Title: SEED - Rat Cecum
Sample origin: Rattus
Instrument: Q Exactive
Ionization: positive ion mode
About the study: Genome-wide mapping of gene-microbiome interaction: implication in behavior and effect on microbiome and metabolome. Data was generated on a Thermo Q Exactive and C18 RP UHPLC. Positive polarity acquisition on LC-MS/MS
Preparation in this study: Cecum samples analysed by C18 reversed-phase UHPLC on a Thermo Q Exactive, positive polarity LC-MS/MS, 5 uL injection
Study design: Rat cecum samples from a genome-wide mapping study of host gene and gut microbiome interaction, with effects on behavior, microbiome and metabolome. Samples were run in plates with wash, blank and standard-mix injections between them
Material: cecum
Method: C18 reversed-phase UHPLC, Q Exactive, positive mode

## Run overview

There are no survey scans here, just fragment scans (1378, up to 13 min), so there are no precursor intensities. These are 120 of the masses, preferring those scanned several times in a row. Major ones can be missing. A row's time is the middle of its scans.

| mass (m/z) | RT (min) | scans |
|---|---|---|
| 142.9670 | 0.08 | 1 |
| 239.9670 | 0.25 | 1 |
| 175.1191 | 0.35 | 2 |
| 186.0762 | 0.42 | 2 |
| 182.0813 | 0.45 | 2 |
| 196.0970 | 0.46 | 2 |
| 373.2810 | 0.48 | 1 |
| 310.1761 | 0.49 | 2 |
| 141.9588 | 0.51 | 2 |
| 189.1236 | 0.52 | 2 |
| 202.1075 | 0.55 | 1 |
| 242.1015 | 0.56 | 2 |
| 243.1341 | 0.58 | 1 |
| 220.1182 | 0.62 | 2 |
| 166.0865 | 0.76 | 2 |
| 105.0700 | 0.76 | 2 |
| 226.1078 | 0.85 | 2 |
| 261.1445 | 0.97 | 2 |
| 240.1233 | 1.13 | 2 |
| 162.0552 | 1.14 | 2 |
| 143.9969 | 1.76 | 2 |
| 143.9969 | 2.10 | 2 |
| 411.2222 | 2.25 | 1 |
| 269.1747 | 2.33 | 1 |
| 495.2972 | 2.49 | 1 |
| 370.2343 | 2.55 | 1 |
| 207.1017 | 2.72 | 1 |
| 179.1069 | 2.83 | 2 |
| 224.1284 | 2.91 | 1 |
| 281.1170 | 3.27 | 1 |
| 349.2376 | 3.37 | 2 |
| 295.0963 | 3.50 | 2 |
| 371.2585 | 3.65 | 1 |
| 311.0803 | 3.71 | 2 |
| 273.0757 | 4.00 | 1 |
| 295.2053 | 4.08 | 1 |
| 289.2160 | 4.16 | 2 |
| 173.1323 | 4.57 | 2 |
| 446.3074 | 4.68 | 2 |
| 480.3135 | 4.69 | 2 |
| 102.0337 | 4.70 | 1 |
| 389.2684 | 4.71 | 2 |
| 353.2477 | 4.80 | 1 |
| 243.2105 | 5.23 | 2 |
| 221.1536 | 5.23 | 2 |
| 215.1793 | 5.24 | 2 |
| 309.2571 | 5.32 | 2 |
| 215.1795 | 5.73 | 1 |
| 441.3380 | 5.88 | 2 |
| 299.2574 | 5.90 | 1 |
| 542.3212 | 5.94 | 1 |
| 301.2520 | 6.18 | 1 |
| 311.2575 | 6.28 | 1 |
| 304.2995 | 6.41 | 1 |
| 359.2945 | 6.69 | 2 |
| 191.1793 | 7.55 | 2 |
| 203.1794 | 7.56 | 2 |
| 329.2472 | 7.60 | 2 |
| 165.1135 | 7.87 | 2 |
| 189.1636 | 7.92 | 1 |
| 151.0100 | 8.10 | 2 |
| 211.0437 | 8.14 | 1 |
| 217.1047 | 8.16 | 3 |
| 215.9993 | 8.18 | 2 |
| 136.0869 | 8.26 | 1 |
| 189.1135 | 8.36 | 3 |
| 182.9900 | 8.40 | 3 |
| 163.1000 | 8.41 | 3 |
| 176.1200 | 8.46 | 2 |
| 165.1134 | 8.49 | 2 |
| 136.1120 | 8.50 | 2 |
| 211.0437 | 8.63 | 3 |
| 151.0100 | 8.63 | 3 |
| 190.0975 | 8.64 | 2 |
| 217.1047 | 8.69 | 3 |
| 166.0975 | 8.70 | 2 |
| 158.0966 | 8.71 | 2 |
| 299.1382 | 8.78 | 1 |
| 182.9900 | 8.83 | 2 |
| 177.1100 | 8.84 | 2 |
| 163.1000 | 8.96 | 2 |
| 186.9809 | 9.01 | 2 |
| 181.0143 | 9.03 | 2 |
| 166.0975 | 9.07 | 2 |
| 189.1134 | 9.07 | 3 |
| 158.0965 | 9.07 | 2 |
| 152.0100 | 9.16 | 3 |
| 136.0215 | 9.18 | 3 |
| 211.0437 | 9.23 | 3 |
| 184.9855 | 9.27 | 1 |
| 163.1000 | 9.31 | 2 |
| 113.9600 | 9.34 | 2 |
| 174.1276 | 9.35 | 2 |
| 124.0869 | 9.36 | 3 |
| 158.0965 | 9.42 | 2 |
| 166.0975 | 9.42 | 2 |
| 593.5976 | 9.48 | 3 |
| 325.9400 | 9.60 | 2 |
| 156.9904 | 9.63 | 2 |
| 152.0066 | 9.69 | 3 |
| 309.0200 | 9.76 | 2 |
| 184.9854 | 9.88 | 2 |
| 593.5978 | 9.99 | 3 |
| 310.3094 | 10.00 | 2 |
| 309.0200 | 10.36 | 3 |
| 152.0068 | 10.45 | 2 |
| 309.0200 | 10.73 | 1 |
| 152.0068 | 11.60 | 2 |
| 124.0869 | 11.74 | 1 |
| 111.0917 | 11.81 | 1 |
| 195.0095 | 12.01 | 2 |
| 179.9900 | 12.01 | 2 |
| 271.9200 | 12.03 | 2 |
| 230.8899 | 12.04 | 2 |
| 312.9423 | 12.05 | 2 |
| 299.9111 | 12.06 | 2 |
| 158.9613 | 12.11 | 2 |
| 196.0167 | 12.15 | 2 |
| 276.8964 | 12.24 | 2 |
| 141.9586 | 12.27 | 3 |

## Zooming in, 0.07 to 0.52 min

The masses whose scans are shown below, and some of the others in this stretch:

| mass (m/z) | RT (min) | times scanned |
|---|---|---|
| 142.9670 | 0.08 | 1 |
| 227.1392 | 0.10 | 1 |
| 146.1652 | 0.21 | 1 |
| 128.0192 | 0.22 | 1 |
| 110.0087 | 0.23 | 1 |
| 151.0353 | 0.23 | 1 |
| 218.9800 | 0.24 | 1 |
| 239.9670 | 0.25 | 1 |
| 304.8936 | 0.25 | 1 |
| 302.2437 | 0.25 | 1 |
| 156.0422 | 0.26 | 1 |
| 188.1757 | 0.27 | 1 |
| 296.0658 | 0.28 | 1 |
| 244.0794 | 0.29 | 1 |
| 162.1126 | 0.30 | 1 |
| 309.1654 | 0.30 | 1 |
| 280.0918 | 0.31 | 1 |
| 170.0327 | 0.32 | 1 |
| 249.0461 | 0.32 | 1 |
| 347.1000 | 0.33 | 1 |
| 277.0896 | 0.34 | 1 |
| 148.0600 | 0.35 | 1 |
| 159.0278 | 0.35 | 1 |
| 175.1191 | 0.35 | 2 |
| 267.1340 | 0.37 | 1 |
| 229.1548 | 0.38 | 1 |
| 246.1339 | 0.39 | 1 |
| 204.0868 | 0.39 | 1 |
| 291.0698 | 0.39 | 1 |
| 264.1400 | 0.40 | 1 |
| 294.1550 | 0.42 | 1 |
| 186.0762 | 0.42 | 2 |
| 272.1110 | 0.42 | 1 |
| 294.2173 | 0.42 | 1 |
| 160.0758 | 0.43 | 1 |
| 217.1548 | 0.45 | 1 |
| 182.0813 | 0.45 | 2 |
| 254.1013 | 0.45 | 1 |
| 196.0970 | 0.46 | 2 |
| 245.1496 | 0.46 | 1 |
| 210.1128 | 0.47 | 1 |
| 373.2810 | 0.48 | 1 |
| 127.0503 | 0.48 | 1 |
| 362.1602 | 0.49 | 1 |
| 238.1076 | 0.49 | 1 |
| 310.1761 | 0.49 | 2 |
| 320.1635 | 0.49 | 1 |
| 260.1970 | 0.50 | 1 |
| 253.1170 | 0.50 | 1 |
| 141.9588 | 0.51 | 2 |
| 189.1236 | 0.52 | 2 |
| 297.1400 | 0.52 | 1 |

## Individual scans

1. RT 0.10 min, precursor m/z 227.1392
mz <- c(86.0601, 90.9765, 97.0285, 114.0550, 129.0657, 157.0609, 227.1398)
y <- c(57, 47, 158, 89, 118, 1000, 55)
Ion C11H19N2O3+, likely [M+H]+ of C11H18N2O3; structure open. (p = 1.00).
Assigned peaks:
- 86.0601 C4H8NO+
- 97.0285 C5H5O2+
- 114.0550 C5H8NO2+
- 129.0657 C5H9N2O2+ (loss of C6H10O)
- 157.0609 C6H9N2O3+ (loss of C5H10)
- 227.1398 C11H19N2O3+ precursor

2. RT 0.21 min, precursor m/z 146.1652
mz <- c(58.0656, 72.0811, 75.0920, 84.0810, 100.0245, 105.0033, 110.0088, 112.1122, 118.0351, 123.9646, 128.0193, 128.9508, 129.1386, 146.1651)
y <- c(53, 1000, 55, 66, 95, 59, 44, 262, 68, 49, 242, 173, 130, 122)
Best structure, with high confidence: spermidine, NCCCCNCCCN (C7H19N3, [M+H]+). (p = 0.93). Class: Organonitrogen compounds.
Assigned peaks:
- 58.0656 C3H8N+ (loss of C4H12N2)
- 72.0811 C4H10N+ (*CCCCN)
- 75.0920 C3H11N2+ (loss of C4H9N)
- 129.1386 C7H17N2+ (loss of NH3)
- 146.1651 C7H20N3+ precursor
Chance of each structure for C7H19N3 [M+H]+:
- 0.93 spermidine, NCCCCNCCCN
- 0.07 other

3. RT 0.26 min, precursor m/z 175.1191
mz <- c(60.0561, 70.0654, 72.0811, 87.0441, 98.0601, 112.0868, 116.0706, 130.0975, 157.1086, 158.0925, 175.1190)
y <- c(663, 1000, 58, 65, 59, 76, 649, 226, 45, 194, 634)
[M+H]+ of Arginine (C6H14N4O2); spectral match. C(CCNC(=N)N)C(N)C(=O)O Stereochemistry is not determined.
Assigned peaks:
- 70.0654 C4H8N+
- 72.0811 C4H10N+
- 98.0601 C5H8NO+ (loss of CH7N3O)
- 112.0868 C5H10N3+ (loss of CH5NO2)
- 116.0706 C5H10NO2+ (*CCCC(N)C(=O)O)
- 130.0975 C5H12N3O+ (loss of CH3NO)
- 157.1086 C6H13N4O+ (loss of H2O)
- 158.0925 C6H12N3O2+ (loss of NH3)
- 175.1190 C6H15N4O2+ precursor

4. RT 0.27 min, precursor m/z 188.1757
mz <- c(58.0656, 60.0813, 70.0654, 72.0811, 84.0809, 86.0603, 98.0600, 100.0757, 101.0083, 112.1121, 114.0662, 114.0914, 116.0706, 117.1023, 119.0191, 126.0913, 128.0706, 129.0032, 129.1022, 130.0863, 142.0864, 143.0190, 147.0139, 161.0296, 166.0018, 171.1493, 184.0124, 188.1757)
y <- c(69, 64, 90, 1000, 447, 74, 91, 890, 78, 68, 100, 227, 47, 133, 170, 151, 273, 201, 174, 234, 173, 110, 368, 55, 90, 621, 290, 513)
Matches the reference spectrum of N1-Acetylspermidine. Formula C9H21N3O, ion [M+H]+, structure CC(=O)NCCCNCCCCN.
Assigned peaks:
- 58.0656 C3H8N+
- 60.0813 C3H10N+
- 70.0654 C4H8N+
- 72.0811 C4H10N+ (*CCCCN)
- 84.0809 C5H10N+
- 98.0600 C5H8NO+
- 100.0757 C5H10NO+ (*CCCNC(C)=O)
- 112.1121 C7H14N+ (loss of C2H8N2O)
- 114.0914 C6H12NO+ (loss of C3H10N2)
- 117.1023 C5H13N2O+ (*NCCCNC(C)=O)
- 129.1022 C6H13N2O+ (*CNCCCNC(C)=O)
- 171.1493 C9H19N2O+ (loss of NH3)
- 188.1757 C9H22N3O+ precursor

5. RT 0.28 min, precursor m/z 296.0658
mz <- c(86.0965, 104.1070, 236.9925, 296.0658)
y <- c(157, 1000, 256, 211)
Best structure, with high confidence: Glycero-3-phosphocholine, C[N+](C)(C)CCOP(=O)([O-])OCC(O)CO (C8H20NO6P, [M+K]+). (p = 0.95). Class: Glycerophospholipids.
Assigned peaks:
- 86.0965 C5H12N+
- 104.1070 C5H14NO+ choline
- 236.9925 C5H11KO6P+ (*CCOP(=O)([O-])OCC(O)CO)
- 296.0658 C8H20KNO6P+ precursor
Chance of each structure for C8H20NO6P [M+K]+:
- 0.95 Glycero-3-phosphocholine, C[N+](C)(C)CCOP(=O)([O-])OCC(O)CO
- 0.05 other

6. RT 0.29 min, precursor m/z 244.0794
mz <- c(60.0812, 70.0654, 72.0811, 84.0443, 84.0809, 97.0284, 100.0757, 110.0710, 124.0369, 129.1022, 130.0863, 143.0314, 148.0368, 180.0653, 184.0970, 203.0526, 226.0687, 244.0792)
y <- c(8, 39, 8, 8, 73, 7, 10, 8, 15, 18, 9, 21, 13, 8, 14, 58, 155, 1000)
Ion C8H15NNaO6+, likely [M+Na]+ of C8H15NO6; structure open. (p = 0.98). Class: Organooxygen compounds.
Assigned peaks:
- 60.0812 C3H10N+
- 70.0654 C4H8N+
- 72.0811 C4H10N+
- 84.0443 C4H6NO+
- 84.0809 C5H10N+
- 97.0284 C5H5O2+
- 100.0757 C5H10NO+
- 124.0369 C4H7NNaO2+
- 130.0863 C6H12NO2+
- 143.0314 C4H8NaO4+
- 203.0526 C6H12NaO6+ (loss of C2H3N)
- 226.0687 C8H13NNaO5+ (loss of H2O)
- 244.0792 C8H15NNaO6+ precursor

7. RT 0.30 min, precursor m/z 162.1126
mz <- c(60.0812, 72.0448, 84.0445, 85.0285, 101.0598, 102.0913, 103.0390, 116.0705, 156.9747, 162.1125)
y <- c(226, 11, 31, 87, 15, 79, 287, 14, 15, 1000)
The ion is C7H16NO3+. (p = 1.00). Class: Organonitrogen compounds.
Assigned peaks:
- 60.0812 C3H10N+
- 72.0448 C3H6NO+ (loss of C4H10O2)
- 84.0445 C4H6NO+
- 85.0285 C4H5O2+
- 101.0598 C5H9O2+ (loss of C2H7NO)
- 102.0913 C5H12NO+ (loss of C2H4O2)
- 103.0390 C4H7O3+ (loss of C3H9N)
- 116.0705 C5H10NO2+ (loss of C2H6O)
- 162.1125 C7H16NO3+ precursor

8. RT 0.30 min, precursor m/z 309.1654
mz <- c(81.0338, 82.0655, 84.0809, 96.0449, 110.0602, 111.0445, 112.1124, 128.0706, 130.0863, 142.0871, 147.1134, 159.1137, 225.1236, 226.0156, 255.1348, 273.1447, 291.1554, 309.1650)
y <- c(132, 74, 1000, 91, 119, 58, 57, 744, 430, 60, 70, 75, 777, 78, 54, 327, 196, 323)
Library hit: fructosyl-lysine; C12H24N2O7; [M+H]+; NC(CCCCNCC(=O)C(O)C(O)C(O)CO)C(=O)O. (Carboxylic acids and derivatives).
Assigned peaks:
- 81.0338 C5H5O+
- 82.0655 C5H8N+
- 84.0809 C5H10N+
- 96.0449 C5H6NO+
- 110.0602 C6H8NO+
- 111.0445 C6H7O2+
- 128.0706 C6H10NO2+
- 130.0863 C6H12NO2+ (*CCCCC(N)C(=O)O)
- 147.1134 C6H15N2O2+ (*NCCCCC(N)C(=O)O)
- 159.1137 C7H15N2O2+ (*CNCCCCC(N)C(=O)O)
- 225.1236 C11H17N2O3+
- 255.1348 C12H19N2O4+ (loss of 3 H2O)
- 273.1447 C12H21N2O5+ (loss of 2 H2O)
- 291.1554 C12H23N2O6+ (loss of H2O)
- 309.1650 C12H25N2O7+ precursor

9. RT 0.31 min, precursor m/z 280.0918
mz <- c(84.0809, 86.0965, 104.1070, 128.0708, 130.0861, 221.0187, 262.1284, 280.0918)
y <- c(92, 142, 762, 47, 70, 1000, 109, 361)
Appears at about the same time as scan 5, and the two masses fit one molecule, C8H20NO6P, as [M+K]+ there and [M+Na]+ here. Best structure, with high confidence: Glycero-3-phosphocholine, C[N+](C)(C)CCOP(=O)([O-])OCC(O)CO (C8H20NO6P, [M+Na]+). (p = 0.96). Class: Glycerophospholipids.
Assigned peaks:
- 84.0809 C5H10N+
- 86.0965 C5H12N+
- 104.1070 C5H14NO+ choline
- 128.0708 C6H10NO2+
- 130.0861 C6H12NO2+
- 221.0187 C5H11NaO6P+ (*CCOP(=O)([O-])OCC(O)CO)
- 280.0918 C8H20NNaO6P+ precursor
Chance of each structure for C8H20NO6P [M+Na]+:
- 0.96 Glycero-3-phosphocholine, C[N+](C)(C)CCOP(=O)([O-])OCC(O)CO
- 0.04 other

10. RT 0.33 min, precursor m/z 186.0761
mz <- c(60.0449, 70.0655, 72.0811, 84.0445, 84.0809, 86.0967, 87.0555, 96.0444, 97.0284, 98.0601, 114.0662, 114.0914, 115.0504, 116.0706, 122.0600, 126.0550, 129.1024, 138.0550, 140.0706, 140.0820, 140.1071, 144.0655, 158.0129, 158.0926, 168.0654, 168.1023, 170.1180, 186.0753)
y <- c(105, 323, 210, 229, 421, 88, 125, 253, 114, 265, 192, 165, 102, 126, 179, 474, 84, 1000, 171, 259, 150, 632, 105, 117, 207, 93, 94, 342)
The ion is C8H12NO4+. (p = 1.00).
Assigned peaks:
- 60.0449 C2H6NO+
- 70.0655 C4H8N+
- 72.0811 C4H10N+
- 84.0445 C4H6NO+
- 84.0809 C5H10N+
- 86.0967 C5H12N+ (loss of C3O4)
- 96.0444 C5H6NO+ (loss of C3H6O3)
- 97.0284 C5H5O2+ (loss of C3H7NO2)
- 98.0601 C5H8NO+ (loss of C3H4O3)
- 114.0914 C6H12NO+ (loss of C2O3)
- 116.0706 C5H10NO2+ (loss of C3H2O2)
- 122.0600 C7H8NO+ (loss of CH2O2 + H2O)
- 126.0550 C6H8NO2+ (loss of C2H4O2)
- 138.0550 C7H8NO2+ (loss of CH4O2)
- 140.0706 C7H10NO2+ (loss of CH2O2)
- 144.0655 C6H10NO3+ (loss of C2H2O)
- 168.0654 C8H10NO3+ (loss of H2O)
- 186.0753 C8H12NO4+ precursor
Chance of each structure:
- 0.28 N-acetylglucosamine, CC(=O)NC1C(O)OC(CO)C(O)C1O as [M+H-2H2O]+
- 0.07 CC(=O)NC1=CC(O)C(CO)OC1O as [M+H-H2O]+
- 0.06 CC(=O)NC1C2OCC(O2)C(O)C1O as [M+H-H2O]+
- 0.05 N-Acetyl-D-Mannosamine, CC(=O)NC(C=O)C(O)C(O)C(O)CO as [M+H-2H2O]+
- 0.03 CC(=O)NC1C(O)OC2COC1C2O as [M+H-H2O]+
- 0.51 other

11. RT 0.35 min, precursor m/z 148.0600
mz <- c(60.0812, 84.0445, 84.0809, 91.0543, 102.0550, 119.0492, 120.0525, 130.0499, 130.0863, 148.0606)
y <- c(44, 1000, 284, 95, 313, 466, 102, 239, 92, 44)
Best structure, with high confidence: glutamic acid, NC(CCC(=O)O)C(=O)O (C5H9NO4, [M+H]+). (p = 0.93). Class: Carboxylic acids and derivatives.
Assigned peaks:
- 60.0812 C3H10N+ (loss of C2O4)
- 84.0445 C4H6NO+ (loss of CH2O2 + H2O)
- 102.0550 C4H8NO2+ (loss of CH2O2)
- 130.0499 C5H8NO3+ (loss of H2O)
- 148.0606 C5H10NO4+ precursor
Chance of each structure for C5H9NO4 [M+H]+:
- 0.93 glutamic acid, NC(CCC(=O)O)C(=O)O
- 0.07 other

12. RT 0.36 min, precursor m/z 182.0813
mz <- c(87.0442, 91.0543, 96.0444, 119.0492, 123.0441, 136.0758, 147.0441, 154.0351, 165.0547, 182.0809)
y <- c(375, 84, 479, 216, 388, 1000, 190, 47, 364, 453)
C9H11NO3, [M+H]+: Tyrosine or an isomer (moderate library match). NC(Cc1ccc(O)cc1)C(=O)O.
Assigned peaks:
- 91.0543 C7H7+ (loss of C2H5NO3)
- 119.0492 C8H7O+ (loss of CH5NO2)
- 123.0441 C7H7O2+ (loss of C2H5NO)
- 136.0758 C8H10NO+ (loss of CH2O2)
- 147.0441 C9H7O2+ (loss of H2O + NH3)
- 165.0547 C9H9O3+ (loss of NH3)
- 182.0809 C9H12NO3+ precursor

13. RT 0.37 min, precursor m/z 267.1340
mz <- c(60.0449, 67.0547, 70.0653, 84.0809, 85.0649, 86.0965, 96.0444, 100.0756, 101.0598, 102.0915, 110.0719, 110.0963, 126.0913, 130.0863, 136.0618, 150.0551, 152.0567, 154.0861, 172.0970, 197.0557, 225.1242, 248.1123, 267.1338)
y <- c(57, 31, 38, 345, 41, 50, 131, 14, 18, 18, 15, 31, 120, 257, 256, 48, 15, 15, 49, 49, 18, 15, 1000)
The ion is C13H19N2O4+. (p = 0.96). Class: Carboxylic acids and derivatives.
Assigned peaks:
- 60.0449 C2H6NO+
- 67.0547 C5H7+
- 70.0653 C4H8N+
- 84.0809 C5H10N+
- 85.0649 C5H9O+
- 86.0965 C5H12N+
- 96.0444 C5H6NO+
- 100.0756 C5H10NO+
- 101.0598 C5H9O2+
- 102.0915 C5H12NO+
- 110.0963 C7H12N+
- 126.0913 C7H12NO+
- 130.0863 C6H12NO2+
- 150.0551 C8H8NO2+
- 154.0861 C8H12NO2+
- 172.0970 C8H14NO3+ (loss of C5H5NO)
- 197.0557 C8H9N2O4+ (loss of C5H10)
- 225.1242 C11H17N2O3+ (loss of C2H2O)
- 267.1338 C13H19N2O4+ precursor
Chance of each structure for C13H18N2O4 [M+H]+:
- 0.12 CC(=O)NC(CCCCn1ccc(=O)cc1)C(=O)O (in silico)
- 0.03 CC(=O)NC(CCCC[n+]1cccc(O)c1)C(=O)[O-] (in silico)
- 0.85 other

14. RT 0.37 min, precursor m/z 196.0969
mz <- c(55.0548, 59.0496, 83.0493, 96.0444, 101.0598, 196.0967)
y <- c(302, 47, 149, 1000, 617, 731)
The ion is C10H14NO3+. (p = 0.99).
Assigned peaks:
- 55.0548 C4H7+
- 59.0496 C3H7O+
- 83.0493 C5H7O+
- 96.0444 C5H6NO+
- 101.0598 C5H9O2+ (loss of C5H5NO)
- 196.0967 C10H14NO3+ precursor

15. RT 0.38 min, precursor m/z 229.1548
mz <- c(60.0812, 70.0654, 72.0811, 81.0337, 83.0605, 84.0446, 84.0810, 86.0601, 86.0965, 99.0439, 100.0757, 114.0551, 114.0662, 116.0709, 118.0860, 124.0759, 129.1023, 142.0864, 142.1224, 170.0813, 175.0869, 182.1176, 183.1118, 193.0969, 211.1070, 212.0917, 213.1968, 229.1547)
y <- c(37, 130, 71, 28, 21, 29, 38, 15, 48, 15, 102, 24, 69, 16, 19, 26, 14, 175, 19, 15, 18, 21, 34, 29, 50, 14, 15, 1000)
The ion is C11H21N2O3+. (p = 0.92).
Assigned peaks:
- 60.0812 C3H10N+
- 70.0654 C4H8N+
- 72.0811 C4H10N+
- 81.0337 C5H5O+
- 83.0605 C4H7N2+
- 84.0446 C4H6NO+
- 84.0810 C5H10N+
- 86.0601 C4H8NO+
- 86.0965 C5H12N+
- 99.0439 C5H7O2+
- 100.0757 C5H10NO+
- 114.0551 C5H8NO2+
- 118.0860 C5H12NO2+
- 124.0759 C7H10NO+
- 129.1023 C6H13N2O+
- 142.0864 C7H12NO2+ (loss of C4H9NO)
- 142.1224 C8H16NO+ (loss of C3H5NO2)
- 170.0813 C8H12NO3+ (loss of C3H9N)
- 182.1176 C10H16NO2+ (loss of CH5NO)
- 229.1547 C11H21N2O3+ precursor

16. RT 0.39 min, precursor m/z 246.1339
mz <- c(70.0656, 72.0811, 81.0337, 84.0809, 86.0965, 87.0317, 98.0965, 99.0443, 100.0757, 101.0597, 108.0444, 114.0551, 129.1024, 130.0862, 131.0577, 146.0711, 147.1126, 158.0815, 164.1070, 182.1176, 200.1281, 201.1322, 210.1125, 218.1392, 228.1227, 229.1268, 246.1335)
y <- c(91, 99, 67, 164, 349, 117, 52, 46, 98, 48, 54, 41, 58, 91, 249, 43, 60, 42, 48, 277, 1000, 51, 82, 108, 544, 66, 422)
The ion is C11H20NO5+. (p = 1.00). Class: Carboxylic acids and derivatives.
Assigned peaks:
- 70.0656 C4H8N+
- 72.0811 C4H10N+
- 81.0337 C5H5O+
- 84.0809 C5H10N+
- 86.0965 C5H12N+
- 98.0965 C6H12N+
- 99.0443 C5H7O2+
- 100.0757 C5H10NO+
- 101.0597 C5H9O2+
- 108.0444 C6H6NO+
- 114.0551 C5H8NO2+
- 130.0862 C6H12NO2+
- 158.0815 C7H12NO3+ (loss of C4H8O2)
- 164.1070 C10H14NO+
- 182.1176 C10H16NO2+ (loss of CH2O2 + H2O)
- 200.1281 C10H18NO3+ (loss of CH2O2)
- 210.1125 C11H16NO3+ (loss of 2 H2O)
- 218.1392 C10H20NO4+ (loss of CO)
- 228.1227 C11H18NO4+ (loss of H2O)
- 246.1335 C11H20NO5+ precursor

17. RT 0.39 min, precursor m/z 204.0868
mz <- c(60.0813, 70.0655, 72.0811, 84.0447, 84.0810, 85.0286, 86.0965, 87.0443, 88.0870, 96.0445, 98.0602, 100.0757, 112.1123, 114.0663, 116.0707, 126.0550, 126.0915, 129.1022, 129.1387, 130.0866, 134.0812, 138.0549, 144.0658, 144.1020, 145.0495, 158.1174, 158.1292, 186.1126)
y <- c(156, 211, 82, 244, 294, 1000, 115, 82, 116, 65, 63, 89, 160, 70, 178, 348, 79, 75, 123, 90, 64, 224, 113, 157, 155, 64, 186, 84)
The ion is C8H14NO5+. (p = 0.99).
Assigned peaks:
- 60.0813 C3H10N+
- 70.0655 C4H8N+
- 72.0811 C4H10N+
- 84.0447 C4H6NO+
- 84.0810 C5H10N+
- 85.0286 C4H5O2+
- 86.0965 C5H12N+
- 87.0443 C4H7O2+
- 96.0445 C5H6NO+
- 98.0602 C5H8NO+
- 100.0757 C5H10NO+
- 116.0707 C5H10NO2+ (loss of C3H4O3)
- 126.0550 C6H8NO2+ (loss of C2H6O3)
- 126.0915 C7H12NO+ (loss of CH2O4)
- 130.0866 C6H12NO2+ (loss of C2H2O3)
- 134.0812 C5H12NO3+ (loss of C3H2O2)
- 138.0549 C7H8NO2+
- 144.0658 C6H10NO3+ (loss of C2H4O2)
- 145.0495 C6H9O4+ (loss of C2H5NO)

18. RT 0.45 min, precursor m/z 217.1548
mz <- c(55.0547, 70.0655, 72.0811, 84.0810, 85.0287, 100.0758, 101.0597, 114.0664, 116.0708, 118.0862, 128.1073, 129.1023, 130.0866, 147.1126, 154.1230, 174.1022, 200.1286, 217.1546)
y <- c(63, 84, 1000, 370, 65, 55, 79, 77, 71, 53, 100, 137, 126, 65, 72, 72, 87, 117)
Ion C10H21N2O3+, likely [M+H]+ of C10H20N2O3; structure open. (p = 0.97). Class: Carboxylic acids and derivatives.
Assigned peaks:
- 55.0547 C4H7+
- 70.0655 C4H8N+
- 72.0811 C4H10N+
- 84.0810 C5H10N+
- 85.0287 C4H5O2+
- 100.0758 C5H10NO+
- 101.0597 C5H9O2+
- 116.0708 C5H10NO2+
- 118.0862 C5H12NO2+ (loss of C5H9NO)
- 128.1073 C7H14NO+ (loss of C3H7NO2)
- 129.1023 C6H13N2O+ (loss of C4H8O2)
- 130.0866 C6H12NO2+ (loss of C4H9NO)
- 147.1126 C6H15N2O2+ (loss of C4H6O)
- 154.1230 C9H16NO+ (loss of CH5NO2)
- 200.1286 C10H18NO3+ (loss of NH3)
- 217.1546 C10H21N2O3+ precursor

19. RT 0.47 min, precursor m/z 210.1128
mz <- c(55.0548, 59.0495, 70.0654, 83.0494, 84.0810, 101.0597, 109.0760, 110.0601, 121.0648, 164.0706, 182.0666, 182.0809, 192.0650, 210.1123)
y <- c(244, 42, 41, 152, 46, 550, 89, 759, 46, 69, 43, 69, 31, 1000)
The ion is C11H16NO3+. (p = 0.99).
Assigned peaks:
- 55.0548 C4H7+
- 59.0495 C3H7O+
- 70.0654 C4H8N+
- 83.0494 C5H7O+
- 84.0810 C5H10N+
- 101.0597 C5H9O2+
- 110.0601 C6H8NO+
- 121.0648 C8H9O+ (loss of C3H7NO2)
- 164.0706 C9H10NO2+ (loss of C2H6O)
- 182.0809 C9H12NO3+ (loss of C2H4)
- 210.1123 C11H16NO3+ precursor

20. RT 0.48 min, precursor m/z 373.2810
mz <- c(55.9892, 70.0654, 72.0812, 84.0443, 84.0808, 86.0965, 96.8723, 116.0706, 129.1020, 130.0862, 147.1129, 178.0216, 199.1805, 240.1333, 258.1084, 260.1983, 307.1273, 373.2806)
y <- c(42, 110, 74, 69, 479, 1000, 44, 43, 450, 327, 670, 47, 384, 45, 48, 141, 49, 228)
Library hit: isoleucylisoleucyllysine; C18H36N4O4; [M+H]+; CCC(C)C(N)C(=O)NC(C(=O)NC(CCCCN)C(=O)O)C(C)CC. Stereochemistry is not determined.
Assigned peaks:
- 70.0654 C4H8N+
- 72.0812 C4H10N+
- 84.0443 C4H6NO+
- 84.0808 C5H10N+
- 86.0965 C5H12N+
- 116.0706 C5H10NO2+
- 129.1020 C6H13N2O+
- 130.0862 C6H12NO2+
- 147.1129 C6H15N2O2+
- 199.1805 C11H23N2O+
- 373.2806 C18H37N4O4+ precursor

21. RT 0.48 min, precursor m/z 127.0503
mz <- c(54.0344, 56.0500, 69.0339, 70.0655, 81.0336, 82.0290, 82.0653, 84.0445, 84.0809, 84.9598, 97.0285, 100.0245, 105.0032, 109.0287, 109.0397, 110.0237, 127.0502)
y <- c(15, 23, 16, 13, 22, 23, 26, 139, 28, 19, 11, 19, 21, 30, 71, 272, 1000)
Formula C5H6N2O2, ion [M+H]+. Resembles Thymine (Cc1cnc(O)nc1O) but not peak for peak; possibly an isomer. Class: Organoheterocyclic compounds / Diazines.
Assigned peaks:
- 54.0344 C3H4N+ (loss of C2H3NO2)
- 56.0500 C3H6N+ (loss of C2HNO2)
- 82.0290 C4H4NO+ (loss of CH3NO)
- 84.0445 C4H6NO+ (loss of HNCO)
- 109.0397 C5H5N2O+ (loss of H2O)
- 110.0237 C5H4NO2+ (loss of NH3)
- 127.0502 C5H7N2O2+ precursor

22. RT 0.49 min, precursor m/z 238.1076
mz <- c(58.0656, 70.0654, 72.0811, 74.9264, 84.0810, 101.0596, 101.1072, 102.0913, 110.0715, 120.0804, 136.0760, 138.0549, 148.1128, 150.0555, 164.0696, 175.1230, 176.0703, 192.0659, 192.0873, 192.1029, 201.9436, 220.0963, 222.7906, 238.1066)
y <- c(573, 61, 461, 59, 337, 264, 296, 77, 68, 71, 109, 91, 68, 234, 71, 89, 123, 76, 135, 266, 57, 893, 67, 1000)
Ion C12H16NO4+, likely [M+H]+ of C12H15NO4; structure open. (p = 0.89).
Assigned peaks:
- 58.0656 C3H8N+
- 70.0654 C4H8N+
- 72.0811 C4H10N+
- 84.0810 C5H10N+
- 101.0596 C5H9O2+
- 102.0913 C5H12NO+
- 120.0804 C8H10N+
- 136.0760 C8H10NO+
- 138.0549 C7H8NO2+
- 148.1128 C10H14N+ (loss of C2H2O4)
- 150.0555 C8H8NO2+ (loss of C4H8O2)
- 176.0703 C10H10NO2+ (loss of C2H6O2)
- 192.0659 C10H10NO3+ (loss of C2H6O)
- 192.1029 C11H14NO2+ (loss of CH2O2)
- 220.0963 C12H14NO3+ (loss of H2O)
- 238.1066 C12H16NO4+ precursor
Chance of each structure for C12H15NO4 [M+H]+:
- 0.15 4-(4-carboxybutylamino)benzoic acid, O=C(O)CCCCNc1ccc(C(=O)O)cc1
- 0.85 other

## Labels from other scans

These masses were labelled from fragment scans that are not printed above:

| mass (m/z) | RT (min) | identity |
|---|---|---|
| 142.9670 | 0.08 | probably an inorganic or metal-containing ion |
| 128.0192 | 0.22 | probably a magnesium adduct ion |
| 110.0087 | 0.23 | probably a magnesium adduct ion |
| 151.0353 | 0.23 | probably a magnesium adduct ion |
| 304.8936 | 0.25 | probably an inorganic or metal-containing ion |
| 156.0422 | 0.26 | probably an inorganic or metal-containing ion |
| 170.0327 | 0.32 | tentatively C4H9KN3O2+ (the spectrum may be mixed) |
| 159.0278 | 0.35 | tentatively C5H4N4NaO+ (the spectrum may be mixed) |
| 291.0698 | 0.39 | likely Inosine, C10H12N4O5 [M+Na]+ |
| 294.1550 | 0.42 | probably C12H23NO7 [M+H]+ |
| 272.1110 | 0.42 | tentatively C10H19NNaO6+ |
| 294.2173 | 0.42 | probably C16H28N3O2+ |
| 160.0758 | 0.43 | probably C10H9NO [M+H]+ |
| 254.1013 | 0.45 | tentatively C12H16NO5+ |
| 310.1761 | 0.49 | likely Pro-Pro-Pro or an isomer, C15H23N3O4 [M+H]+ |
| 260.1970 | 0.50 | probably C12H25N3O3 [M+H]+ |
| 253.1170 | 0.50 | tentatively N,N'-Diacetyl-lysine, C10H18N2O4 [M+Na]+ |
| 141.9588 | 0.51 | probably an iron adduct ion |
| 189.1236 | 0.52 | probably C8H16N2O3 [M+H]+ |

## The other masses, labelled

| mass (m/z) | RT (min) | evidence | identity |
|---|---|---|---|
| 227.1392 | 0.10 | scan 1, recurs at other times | probably C11H18N2O3 [M+H]+ (perhaps background, or a peak's tail) |
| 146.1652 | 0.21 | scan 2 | spermidine, C7H19N3 [M+H]+ |
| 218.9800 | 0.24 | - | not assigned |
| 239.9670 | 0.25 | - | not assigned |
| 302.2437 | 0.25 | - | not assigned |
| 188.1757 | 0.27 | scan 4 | putatively N1-Acetylspermidine, C9H21N3O [M+H]+ |
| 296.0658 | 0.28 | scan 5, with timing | probably [M+K]+ of the molecule that gives 280.0918 (Glycero-3-phosphocholine) |
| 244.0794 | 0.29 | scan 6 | probably C8H15NO6 [M+Na]+ |
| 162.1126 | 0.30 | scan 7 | C7H16NO3+ |
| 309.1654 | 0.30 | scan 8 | putatively fructosyl-lysine, C12H24N2O7 [M+H]+ |
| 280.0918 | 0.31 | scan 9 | Glycero-3-phosphocholine, C8H20NO6P [M+Na]+ |
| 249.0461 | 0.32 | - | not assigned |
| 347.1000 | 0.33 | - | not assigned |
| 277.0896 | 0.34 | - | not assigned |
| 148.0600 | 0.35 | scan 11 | glutamic acid, C5H9NO4 [M+H]+ |
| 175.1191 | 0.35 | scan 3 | putatively Arginine, C6H14N4O2 [M+H]+ |
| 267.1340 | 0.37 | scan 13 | C13H19N2O4+ |
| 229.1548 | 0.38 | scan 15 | C11H21N2O3+ |
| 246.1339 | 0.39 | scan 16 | C11H20NO5+ |
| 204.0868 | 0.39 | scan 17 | C8H14NO5+ |
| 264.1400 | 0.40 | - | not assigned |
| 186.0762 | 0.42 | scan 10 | C8H12NO4+ |
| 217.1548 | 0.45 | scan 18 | probably C10H20N2O3 [M+H]+ |
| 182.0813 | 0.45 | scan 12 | tentatively Tyrosine or an isomer, C9H11NO3 [M+H]+ |
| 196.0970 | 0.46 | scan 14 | C10H14NO3+ |
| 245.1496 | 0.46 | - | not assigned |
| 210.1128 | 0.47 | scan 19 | C11H16NO3+ |
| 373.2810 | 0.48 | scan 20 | putatively isoleucylisoleucyllysine or an isomer, C18H36N4O4 [M+H]+ |
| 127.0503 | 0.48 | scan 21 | tentatively Thymine or an isomer, C5H6N2O2 [M+H]+ |
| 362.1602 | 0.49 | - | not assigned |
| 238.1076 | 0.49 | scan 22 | probably C12H15NO4 [M+H]+ |
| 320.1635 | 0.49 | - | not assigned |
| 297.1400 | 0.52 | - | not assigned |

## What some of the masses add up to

- At 0.31 min, 2 masses probably come from one molecule, Glycero-3-phosphocholine (C8H20NO6P): 280.0918 [M+Na]+ and 296.0658 [M+K]+.